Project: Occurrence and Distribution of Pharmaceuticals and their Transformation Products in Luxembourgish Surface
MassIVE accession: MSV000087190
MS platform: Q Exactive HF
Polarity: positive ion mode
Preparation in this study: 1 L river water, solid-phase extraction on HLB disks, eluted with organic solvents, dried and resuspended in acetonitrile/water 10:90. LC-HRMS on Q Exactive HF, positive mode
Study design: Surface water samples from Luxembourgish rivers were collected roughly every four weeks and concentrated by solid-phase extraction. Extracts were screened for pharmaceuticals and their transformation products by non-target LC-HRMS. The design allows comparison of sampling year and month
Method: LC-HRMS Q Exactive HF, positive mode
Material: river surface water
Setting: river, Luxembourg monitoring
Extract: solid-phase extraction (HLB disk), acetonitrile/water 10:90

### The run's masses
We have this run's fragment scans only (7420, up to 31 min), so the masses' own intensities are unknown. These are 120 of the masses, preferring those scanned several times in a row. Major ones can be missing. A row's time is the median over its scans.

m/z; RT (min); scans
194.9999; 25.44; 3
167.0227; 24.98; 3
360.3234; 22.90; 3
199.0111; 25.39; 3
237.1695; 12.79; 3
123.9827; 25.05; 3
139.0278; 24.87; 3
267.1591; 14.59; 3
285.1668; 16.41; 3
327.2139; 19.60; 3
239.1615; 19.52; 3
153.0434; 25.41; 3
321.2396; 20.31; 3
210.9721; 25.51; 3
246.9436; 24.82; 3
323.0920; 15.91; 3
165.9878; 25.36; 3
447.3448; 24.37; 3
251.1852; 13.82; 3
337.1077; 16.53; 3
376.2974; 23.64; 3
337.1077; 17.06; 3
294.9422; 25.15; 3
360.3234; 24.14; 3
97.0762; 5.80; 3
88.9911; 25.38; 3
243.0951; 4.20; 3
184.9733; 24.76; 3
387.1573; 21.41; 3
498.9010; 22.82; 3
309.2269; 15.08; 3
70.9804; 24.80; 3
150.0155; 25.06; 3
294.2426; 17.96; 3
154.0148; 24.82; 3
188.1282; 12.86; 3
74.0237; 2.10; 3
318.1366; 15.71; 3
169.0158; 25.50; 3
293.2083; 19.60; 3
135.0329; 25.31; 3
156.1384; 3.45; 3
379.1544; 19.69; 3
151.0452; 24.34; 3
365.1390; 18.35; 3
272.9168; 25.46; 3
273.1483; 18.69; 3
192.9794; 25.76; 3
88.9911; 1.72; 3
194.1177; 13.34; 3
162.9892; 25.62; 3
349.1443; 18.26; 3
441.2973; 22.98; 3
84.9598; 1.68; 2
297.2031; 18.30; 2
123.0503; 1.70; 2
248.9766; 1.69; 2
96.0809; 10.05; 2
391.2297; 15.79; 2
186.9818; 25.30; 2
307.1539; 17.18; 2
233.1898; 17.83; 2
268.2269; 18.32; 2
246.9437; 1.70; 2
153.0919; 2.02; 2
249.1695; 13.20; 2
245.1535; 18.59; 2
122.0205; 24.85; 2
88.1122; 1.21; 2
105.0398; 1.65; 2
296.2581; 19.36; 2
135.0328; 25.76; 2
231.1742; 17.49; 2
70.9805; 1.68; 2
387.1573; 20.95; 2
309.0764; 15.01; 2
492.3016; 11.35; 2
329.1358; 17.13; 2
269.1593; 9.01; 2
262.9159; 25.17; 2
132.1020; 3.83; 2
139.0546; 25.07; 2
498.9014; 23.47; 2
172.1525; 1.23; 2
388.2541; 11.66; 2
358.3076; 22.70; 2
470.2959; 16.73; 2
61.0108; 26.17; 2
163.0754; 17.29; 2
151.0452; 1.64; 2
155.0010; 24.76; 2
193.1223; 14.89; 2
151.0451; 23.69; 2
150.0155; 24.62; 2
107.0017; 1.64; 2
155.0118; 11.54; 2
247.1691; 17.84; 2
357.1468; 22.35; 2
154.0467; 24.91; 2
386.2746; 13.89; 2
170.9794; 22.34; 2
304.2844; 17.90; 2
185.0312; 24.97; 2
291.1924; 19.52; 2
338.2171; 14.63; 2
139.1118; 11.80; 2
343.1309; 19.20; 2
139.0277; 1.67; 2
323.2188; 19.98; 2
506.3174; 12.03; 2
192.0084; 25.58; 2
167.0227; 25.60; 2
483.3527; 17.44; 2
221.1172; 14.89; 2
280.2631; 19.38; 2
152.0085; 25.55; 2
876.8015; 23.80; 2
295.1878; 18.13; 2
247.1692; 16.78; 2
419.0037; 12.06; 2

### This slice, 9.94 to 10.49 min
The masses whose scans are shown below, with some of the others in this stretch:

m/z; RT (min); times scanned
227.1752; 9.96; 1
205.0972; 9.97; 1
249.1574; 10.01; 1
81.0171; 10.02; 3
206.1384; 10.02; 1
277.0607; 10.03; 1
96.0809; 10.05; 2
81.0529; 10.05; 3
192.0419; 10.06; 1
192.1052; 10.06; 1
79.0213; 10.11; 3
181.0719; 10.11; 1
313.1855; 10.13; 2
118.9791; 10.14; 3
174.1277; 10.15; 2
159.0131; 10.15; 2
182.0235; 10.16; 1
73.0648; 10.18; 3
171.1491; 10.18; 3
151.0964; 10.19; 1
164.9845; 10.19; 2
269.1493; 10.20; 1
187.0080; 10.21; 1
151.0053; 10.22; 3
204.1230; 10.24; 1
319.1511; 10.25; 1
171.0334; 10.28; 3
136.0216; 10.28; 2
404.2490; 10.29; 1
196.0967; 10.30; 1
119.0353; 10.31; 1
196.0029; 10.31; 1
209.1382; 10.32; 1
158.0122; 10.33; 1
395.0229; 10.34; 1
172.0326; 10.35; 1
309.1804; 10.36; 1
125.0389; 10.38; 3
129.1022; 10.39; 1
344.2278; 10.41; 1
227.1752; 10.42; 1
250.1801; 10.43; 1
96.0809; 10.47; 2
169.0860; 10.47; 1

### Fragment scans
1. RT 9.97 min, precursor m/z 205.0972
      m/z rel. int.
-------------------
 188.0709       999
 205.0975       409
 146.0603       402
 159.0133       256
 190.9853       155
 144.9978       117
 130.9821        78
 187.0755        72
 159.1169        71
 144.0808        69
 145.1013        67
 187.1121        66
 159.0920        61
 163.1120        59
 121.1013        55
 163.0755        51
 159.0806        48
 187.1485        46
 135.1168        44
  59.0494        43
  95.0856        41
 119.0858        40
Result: C11H13N2O2+; most likely C11H12N2O2 as [M+H]+. No structure assigned. (p = 0.84).
Chance of each structure for C11H12N2O2 [M+H]+:
0.15 2-(1H-indol-3-ylmethylamino)acetic acid, O=C(O)CNCc1c[nH]c2ccccc12
0.07 Tryptophan, NC(Cc1c[nH]c2ccccc12)C(=O)O
0.78 none of these
Peak assignments:
59.0494 C3H7O+
95.0856 C7H11+
119.0858 C9H11+
121.1013 C9H13+
144.0808 C10H10N+
146.0603 C9H8NO+
159.0920 C10H11N2+
163.0755 C10H11O2+
188.0709 C11H10NO2+
205.0975 precursor

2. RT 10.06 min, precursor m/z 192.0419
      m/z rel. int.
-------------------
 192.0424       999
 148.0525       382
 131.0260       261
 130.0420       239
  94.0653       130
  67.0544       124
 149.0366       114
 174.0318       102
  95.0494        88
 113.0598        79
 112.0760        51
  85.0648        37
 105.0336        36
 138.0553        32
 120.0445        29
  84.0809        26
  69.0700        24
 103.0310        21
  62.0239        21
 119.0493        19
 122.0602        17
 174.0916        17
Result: C7H11ClNO3+; most likely C7H10ClNO3 as [M+H]+. No structure assigned. (p = 0.83).
Chance of each structure for C7H10ClNO3 [M+H]+:
0.14 8-chloro-5-oxa-2-azabicyclo[5.1.0]octane-2-carboxylic acid, O=C(O)N1CCOCC2C(Cl)C21
0.07 O=C1OC(CCl)C2CC(O)CN12
0.05 4-carbonochloridoylpiperidine-1-carboxylic acid, O=C(Cl)C1CCN(C(=O)O)CC1
0.74 none of these
Peak assignments:
62.0239 CH4NO2+
67.0544 C5H7+
69.0700 C5H9+
84.0809 C5H10N+
85.0648 C5H9O+
94.0653 C6H8N+
95.0494 C6H7O+
103.0310 C5H8Cl+
105.0336 C7H5O+
112.0760 C6H10NO+
113.0598 C6H9O2+
120.0445 C7H6NO+
122.0602 C7H8NO+
130.0420 C6H9ClN+
131.0260 C6H8ClO+
138.0553 C7H8NO2+
148.0525 C6H11ClNO+
149.0366 C6H10ClO2+
174.0318 C7H9ClNO2+
192.0424 precursor

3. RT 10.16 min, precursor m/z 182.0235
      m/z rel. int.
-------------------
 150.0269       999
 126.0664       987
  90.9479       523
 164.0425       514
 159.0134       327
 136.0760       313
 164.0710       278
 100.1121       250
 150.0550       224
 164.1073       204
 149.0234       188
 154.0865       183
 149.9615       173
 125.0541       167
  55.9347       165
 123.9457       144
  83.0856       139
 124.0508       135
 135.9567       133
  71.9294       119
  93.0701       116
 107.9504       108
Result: Reads as iron adduct ion (FeC4H14O4+). A better scan would help confirm this. (p = 0.88)

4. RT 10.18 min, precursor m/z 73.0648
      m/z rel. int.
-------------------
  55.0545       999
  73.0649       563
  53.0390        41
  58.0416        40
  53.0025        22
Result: C4H9O+; most likely C4H8O as [M+H]+. No structure assigned. (p = 0.95). Class: Organooxygen compounds.
Chance of each structure for C4H8O [M+H]+:
0.47 Butanone, CCC(C)=O
0.11 2-methylpropanal, CC(C)C=O
0.42 none of these
Peak assignments:
55.0545 C4H7+
73.0649 precursor

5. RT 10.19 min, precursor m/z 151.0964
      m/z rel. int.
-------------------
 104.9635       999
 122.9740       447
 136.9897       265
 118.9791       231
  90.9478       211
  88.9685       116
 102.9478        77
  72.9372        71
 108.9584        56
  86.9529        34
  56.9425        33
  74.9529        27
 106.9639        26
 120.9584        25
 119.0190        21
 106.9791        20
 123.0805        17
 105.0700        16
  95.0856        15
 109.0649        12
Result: C6H15O4+; most likely C6H14O4 as [M+H]+. No structure assigned. Much of the strong signal is not assigned to this ion.

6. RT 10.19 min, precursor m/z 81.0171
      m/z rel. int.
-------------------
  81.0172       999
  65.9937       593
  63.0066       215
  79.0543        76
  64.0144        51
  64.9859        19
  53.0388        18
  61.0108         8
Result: Precursor loses H2O to 63.0066. No confident formula. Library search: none.

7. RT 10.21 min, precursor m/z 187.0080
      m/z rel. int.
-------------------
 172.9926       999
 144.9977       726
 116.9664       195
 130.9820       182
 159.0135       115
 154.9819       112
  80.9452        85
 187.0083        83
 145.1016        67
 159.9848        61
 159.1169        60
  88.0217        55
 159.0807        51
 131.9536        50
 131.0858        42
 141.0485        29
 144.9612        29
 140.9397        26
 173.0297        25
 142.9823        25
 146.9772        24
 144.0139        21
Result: Precursor loses CO to 159.0135, CH4O to 154.9819, C2H2O to 144.9977. No confident formula. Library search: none.

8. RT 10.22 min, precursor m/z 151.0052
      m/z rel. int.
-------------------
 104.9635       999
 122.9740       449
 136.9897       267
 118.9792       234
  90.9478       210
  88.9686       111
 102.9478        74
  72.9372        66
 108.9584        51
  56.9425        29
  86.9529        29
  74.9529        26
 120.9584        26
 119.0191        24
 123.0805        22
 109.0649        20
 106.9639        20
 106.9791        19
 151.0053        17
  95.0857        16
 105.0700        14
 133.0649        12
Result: Reads as inorganic or metal-containing ion. (p = 0.80)

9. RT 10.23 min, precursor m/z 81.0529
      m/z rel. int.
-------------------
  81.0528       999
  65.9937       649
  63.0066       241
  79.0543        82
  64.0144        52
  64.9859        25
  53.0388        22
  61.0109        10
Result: Best ion formula, uncertain: C5H6N+. What was isolated is the M+1 isotope of that ion.

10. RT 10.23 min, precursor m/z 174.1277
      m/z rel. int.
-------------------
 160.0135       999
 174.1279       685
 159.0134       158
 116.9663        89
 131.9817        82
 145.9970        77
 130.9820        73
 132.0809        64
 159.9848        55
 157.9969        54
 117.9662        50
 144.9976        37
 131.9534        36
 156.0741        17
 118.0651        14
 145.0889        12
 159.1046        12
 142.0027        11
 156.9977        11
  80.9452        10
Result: Best ion formula, uncertain: C12H16N+. Another ion of the same compound would help confirm this. Much of the strong signal is not assigned to this ion.

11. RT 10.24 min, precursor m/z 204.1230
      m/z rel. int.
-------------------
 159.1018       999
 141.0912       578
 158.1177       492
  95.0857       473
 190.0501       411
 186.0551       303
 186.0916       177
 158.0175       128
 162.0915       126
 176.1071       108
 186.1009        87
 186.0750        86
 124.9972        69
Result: Best ion formula, uncertain: C9H18NO4+. (p = 0.75).
Peak assignments:
95.0857 C7H11+
141.0912 C8H13O2+
158.1177 C8H16NO2+
159.1018 C8H15O3+

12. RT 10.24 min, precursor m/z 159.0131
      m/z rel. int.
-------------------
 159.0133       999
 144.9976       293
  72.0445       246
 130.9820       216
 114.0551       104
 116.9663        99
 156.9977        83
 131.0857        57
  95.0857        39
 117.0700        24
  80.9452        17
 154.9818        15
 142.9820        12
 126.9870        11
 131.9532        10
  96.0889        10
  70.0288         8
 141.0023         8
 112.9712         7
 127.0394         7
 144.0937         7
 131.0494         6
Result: Precursor loses C2H4 to 130.9820, C3H6 to 116.9663. No confident formula. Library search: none.

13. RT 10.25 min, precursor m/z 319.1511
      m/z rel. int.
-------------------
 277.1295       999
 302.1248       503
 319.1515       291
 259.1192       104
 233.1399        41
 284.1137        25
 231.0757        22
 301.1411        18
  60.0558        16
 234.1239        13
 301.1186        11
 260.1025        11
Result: Best ion formula, uncertain: C14H19N6O3+. (p = 0.77).
Peak assignments:
233.1399 C12H17N4O+
259.1192 C13H15N4O2+
277.1295 C13H17N4O3+
302.1248 C14H16N5O3+
319.1515 precursor

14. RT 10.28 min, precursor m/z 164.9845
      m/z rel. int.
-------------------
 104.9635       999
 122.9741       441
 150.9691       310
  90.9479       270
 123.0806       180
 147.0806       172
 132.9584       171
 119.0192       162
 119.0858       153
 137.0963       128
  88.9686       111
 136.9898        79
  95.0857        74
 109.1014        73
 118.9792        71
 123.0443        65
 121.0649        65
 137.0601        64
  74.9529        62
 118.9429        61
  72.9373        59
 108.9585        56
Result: Reads as iron adduct ion (FeC3H9O4+). (p = 0.97)

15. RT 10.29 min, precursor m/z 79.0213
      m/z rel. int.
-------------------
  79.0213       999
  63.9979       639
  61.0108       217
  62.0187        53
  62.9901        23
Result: [M+H]+ of C2H6OS: Dimethyl sulfoxide, C[S+](C)[O-]. (p = 0.90).
Chance of each structure for C2H6OS [M+H]+:
0.90 Dimethyl sulfoxide, C[S+](C)[O-]
0.10 none of these
Peak assignments:
61.0108 C2H5S+
79.0213 precursor

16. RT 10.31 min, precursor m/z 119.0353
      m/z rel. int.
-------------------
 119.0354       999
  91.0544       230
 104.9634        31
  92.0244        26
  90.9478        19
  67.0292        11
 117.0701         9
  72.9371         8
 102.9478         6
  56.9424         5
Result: Best ion formula, uncertain: C5H3N4+. This spectrum alone may not be enough to confirm it.

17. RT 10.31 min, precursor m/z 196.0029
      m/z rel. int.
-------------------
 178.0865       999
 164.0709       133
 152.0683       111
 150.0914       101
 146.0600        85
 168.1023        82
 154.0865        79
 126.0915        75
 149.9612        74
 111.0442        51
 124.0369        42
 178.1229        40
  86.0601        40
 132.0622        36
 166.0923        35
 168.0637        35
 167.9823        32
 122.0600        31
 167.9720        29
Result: Reads as iron adduct ion (FeC4H12O5+). A better scan would help confirm this. (p = 0.95)

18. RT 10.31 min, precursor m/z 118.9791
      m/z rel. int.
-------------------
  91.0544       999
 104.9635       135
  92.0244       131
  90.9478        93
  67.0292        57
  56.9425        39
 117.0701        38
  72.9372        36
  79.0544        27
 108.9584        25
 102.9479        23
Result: No confident formula. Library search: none.

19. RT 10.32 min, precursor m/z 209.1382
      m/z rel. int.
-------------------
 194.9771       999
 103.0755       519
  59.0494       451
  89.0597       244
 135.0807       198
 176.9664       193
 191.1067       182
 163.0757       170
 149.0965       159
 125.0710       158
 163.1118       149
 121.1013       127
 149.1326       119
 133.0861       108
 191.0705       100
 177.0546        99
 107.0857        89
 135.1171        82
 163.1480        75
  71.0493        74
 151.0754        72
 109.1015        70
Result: Low-mass fragments fit 133.0861 C6H13O3+, 125.0710 C6H9N2O+, 103.0755 C5H11O2+, 89.0597 C4H9O2+, 59.0494 C3H7O+. Often a marker: 89.0597 (polyethylene glycol unit); isomers are possible. No confident formula. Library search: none.

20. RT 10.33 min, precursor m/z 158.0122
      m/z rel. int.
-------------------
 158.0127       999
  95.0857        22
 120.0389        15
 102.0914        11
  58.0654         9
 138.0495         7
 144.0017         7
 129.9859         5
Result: No confident formula. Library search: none.

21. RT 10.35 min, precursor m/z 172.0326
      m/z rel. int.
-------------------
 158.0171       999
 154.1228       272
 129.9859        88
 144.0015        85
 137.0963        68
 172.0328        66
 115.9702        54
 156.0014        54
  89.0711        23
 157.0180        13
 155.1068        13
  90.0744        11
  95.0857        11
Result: No confident formula. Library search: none.

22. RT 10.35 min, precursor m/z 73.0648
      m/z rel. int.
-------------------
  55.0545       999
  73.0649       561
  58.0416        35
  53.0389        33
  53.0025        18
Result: C4H9O+; most likely C4H8O as [M+H]+. No structure assigned. (p = 0.95).
Chance of each structure for C4H8O [M+H]+:
0.47 Butanone, CCC(C)=O
0.11 2-methylpropanal, CC(C)C=O
0.42 none of these
Peak assignments:
55.0545 C4H7+
73.0649 precursor

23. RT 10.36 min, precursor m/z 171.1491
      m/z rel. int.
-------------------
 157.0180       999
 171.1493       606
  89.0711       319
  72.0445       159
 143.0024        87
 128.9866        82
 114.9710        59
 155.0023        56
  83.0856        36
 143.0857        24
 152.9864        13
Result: Best ion formula, uncertain: C9H19N2O+.

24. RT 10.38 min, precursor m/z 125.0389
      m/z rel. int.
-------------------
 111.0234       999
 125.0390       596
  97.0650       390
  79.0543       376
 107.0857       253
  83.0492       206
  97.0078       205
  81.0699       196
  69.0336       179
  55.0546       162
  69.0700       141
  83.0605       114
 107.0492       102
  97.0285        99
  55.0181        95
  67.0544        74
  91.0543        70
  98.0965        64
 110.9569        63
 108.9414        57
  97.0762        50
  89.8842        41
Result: Precursor loses C2H4 to 97.0078. No confident formula. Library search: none.

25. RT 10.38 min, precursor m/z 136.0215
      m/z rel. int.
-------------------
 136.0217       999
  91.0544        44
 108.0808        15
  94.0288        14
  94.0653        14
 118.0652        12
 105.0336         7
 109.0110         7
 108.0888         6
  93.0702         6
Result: Best ion formula, uncertain: C7H6NS+.

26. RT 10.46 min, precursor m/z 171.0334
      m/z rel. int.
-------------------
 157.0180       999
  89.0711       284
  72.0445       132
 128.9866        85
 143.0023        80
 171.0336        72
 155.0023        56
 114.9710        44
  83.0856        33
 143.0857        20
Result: Reads as calcium adduct ion (CaC7H10NNa+). (p = 0.72)

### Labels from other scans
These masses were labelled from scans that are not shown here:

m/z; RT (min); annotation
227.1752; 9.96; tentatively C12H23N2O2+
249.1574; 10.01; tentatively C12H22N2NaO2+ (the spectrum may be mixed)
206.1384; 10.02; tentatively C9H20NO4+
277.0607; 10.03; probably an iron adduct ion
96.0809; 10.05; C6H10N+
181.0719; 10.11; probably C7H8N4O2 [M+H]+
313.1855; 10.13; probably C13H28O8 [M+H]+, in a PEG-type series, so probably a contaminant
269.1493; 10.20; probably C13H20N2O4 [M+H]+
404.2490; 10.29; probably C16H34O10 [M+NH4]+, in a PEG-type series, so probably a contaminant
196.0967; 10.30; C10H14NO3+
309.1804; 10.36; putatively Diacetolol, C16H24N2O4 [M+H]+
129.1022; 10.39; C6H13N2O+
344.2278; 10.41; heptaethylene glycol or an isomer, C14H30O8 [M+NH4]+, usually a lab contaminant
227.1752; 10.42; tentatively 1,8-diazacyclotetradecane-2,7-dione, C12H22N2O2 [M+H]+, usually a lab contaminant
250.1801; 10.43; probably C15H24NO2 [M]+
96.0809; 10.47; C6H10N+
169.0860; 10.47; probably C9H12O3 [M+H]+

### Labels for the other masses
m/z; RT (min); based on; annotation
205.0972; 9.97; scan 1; probably C11H12N2O2 [M+H]+
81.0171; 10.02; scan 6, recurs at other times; not assigned (perhaps background, or a peak's tail)
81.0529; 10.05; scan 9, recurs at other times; perhaps an isotope peak of C5H6N+ (perhaps background, or a peak's tail)
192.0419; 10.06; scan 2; probably C7H10ClNO3 [M+H]+
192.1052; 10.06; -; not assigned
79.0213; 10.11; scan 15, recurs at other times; Dimethyl sulfoxide, C2H6OS [M+H]+, usually a lab contaminant (perhaps background, or a peak's tail)
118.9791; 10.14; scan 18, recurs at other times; not assigned (perhaps background, or a peak's tail)
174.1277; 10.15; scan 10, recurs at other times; tentatively C12H16N+ (the spectrum may be mixed) (perhaps background, or a peak's tail)
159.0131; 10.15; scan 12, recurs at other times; not assigned (perhaps background, or a peak's tail)
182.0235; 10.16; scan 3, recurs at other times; probably an iron adduct ion (perhaps background, or a peak's tail)
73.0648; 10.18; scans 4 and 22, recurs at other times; probably C4H8O [M+H]+ (perhaps background, or a peak's tail)
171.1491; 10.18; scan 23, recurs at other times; tentatively C9H19N2O+ (perhaps background, or a peak's tail)
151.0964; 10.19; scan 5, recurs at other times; probably C6H14O4 [M+H]+ (the spectrum may be mixed) (perhaps background, or a peak's tail)
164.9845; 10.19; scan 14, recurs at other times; probably an iron adduct ion (perhaps background, or a peak's tail)
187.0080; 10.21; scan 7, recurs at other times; not assigned (perhaps background, or a peak's tail)
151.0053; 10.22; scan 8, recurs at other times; probably an inorganic or metal-containing ion (perhaps background, or a peak's tail)
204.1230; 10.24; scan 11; tentatively C9H18NO4+
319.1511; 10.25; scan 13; tentatively C14H19N6O3+
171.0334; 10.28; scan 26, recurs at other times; probably a calcium adduct ion (perhaps background, or a peak's tail)
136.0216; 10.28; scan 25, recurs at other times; tentatively C7H6NS+ (perhaps background, or a peak's tail)
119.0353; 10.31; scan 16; tentatively C5H3N4+
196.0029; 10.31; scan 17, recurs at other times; probably an iron adduct ion (perhaps background, or a peak's tail)
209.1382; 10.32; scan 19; not assigned
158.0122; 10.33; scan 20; not assigned
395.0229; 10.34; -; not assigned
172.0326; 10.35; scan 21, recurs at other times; not assigned (perhaps background, or a peak's tail)
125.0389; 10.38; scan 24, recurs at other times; not assigned (perhaps background, or a peak's tail)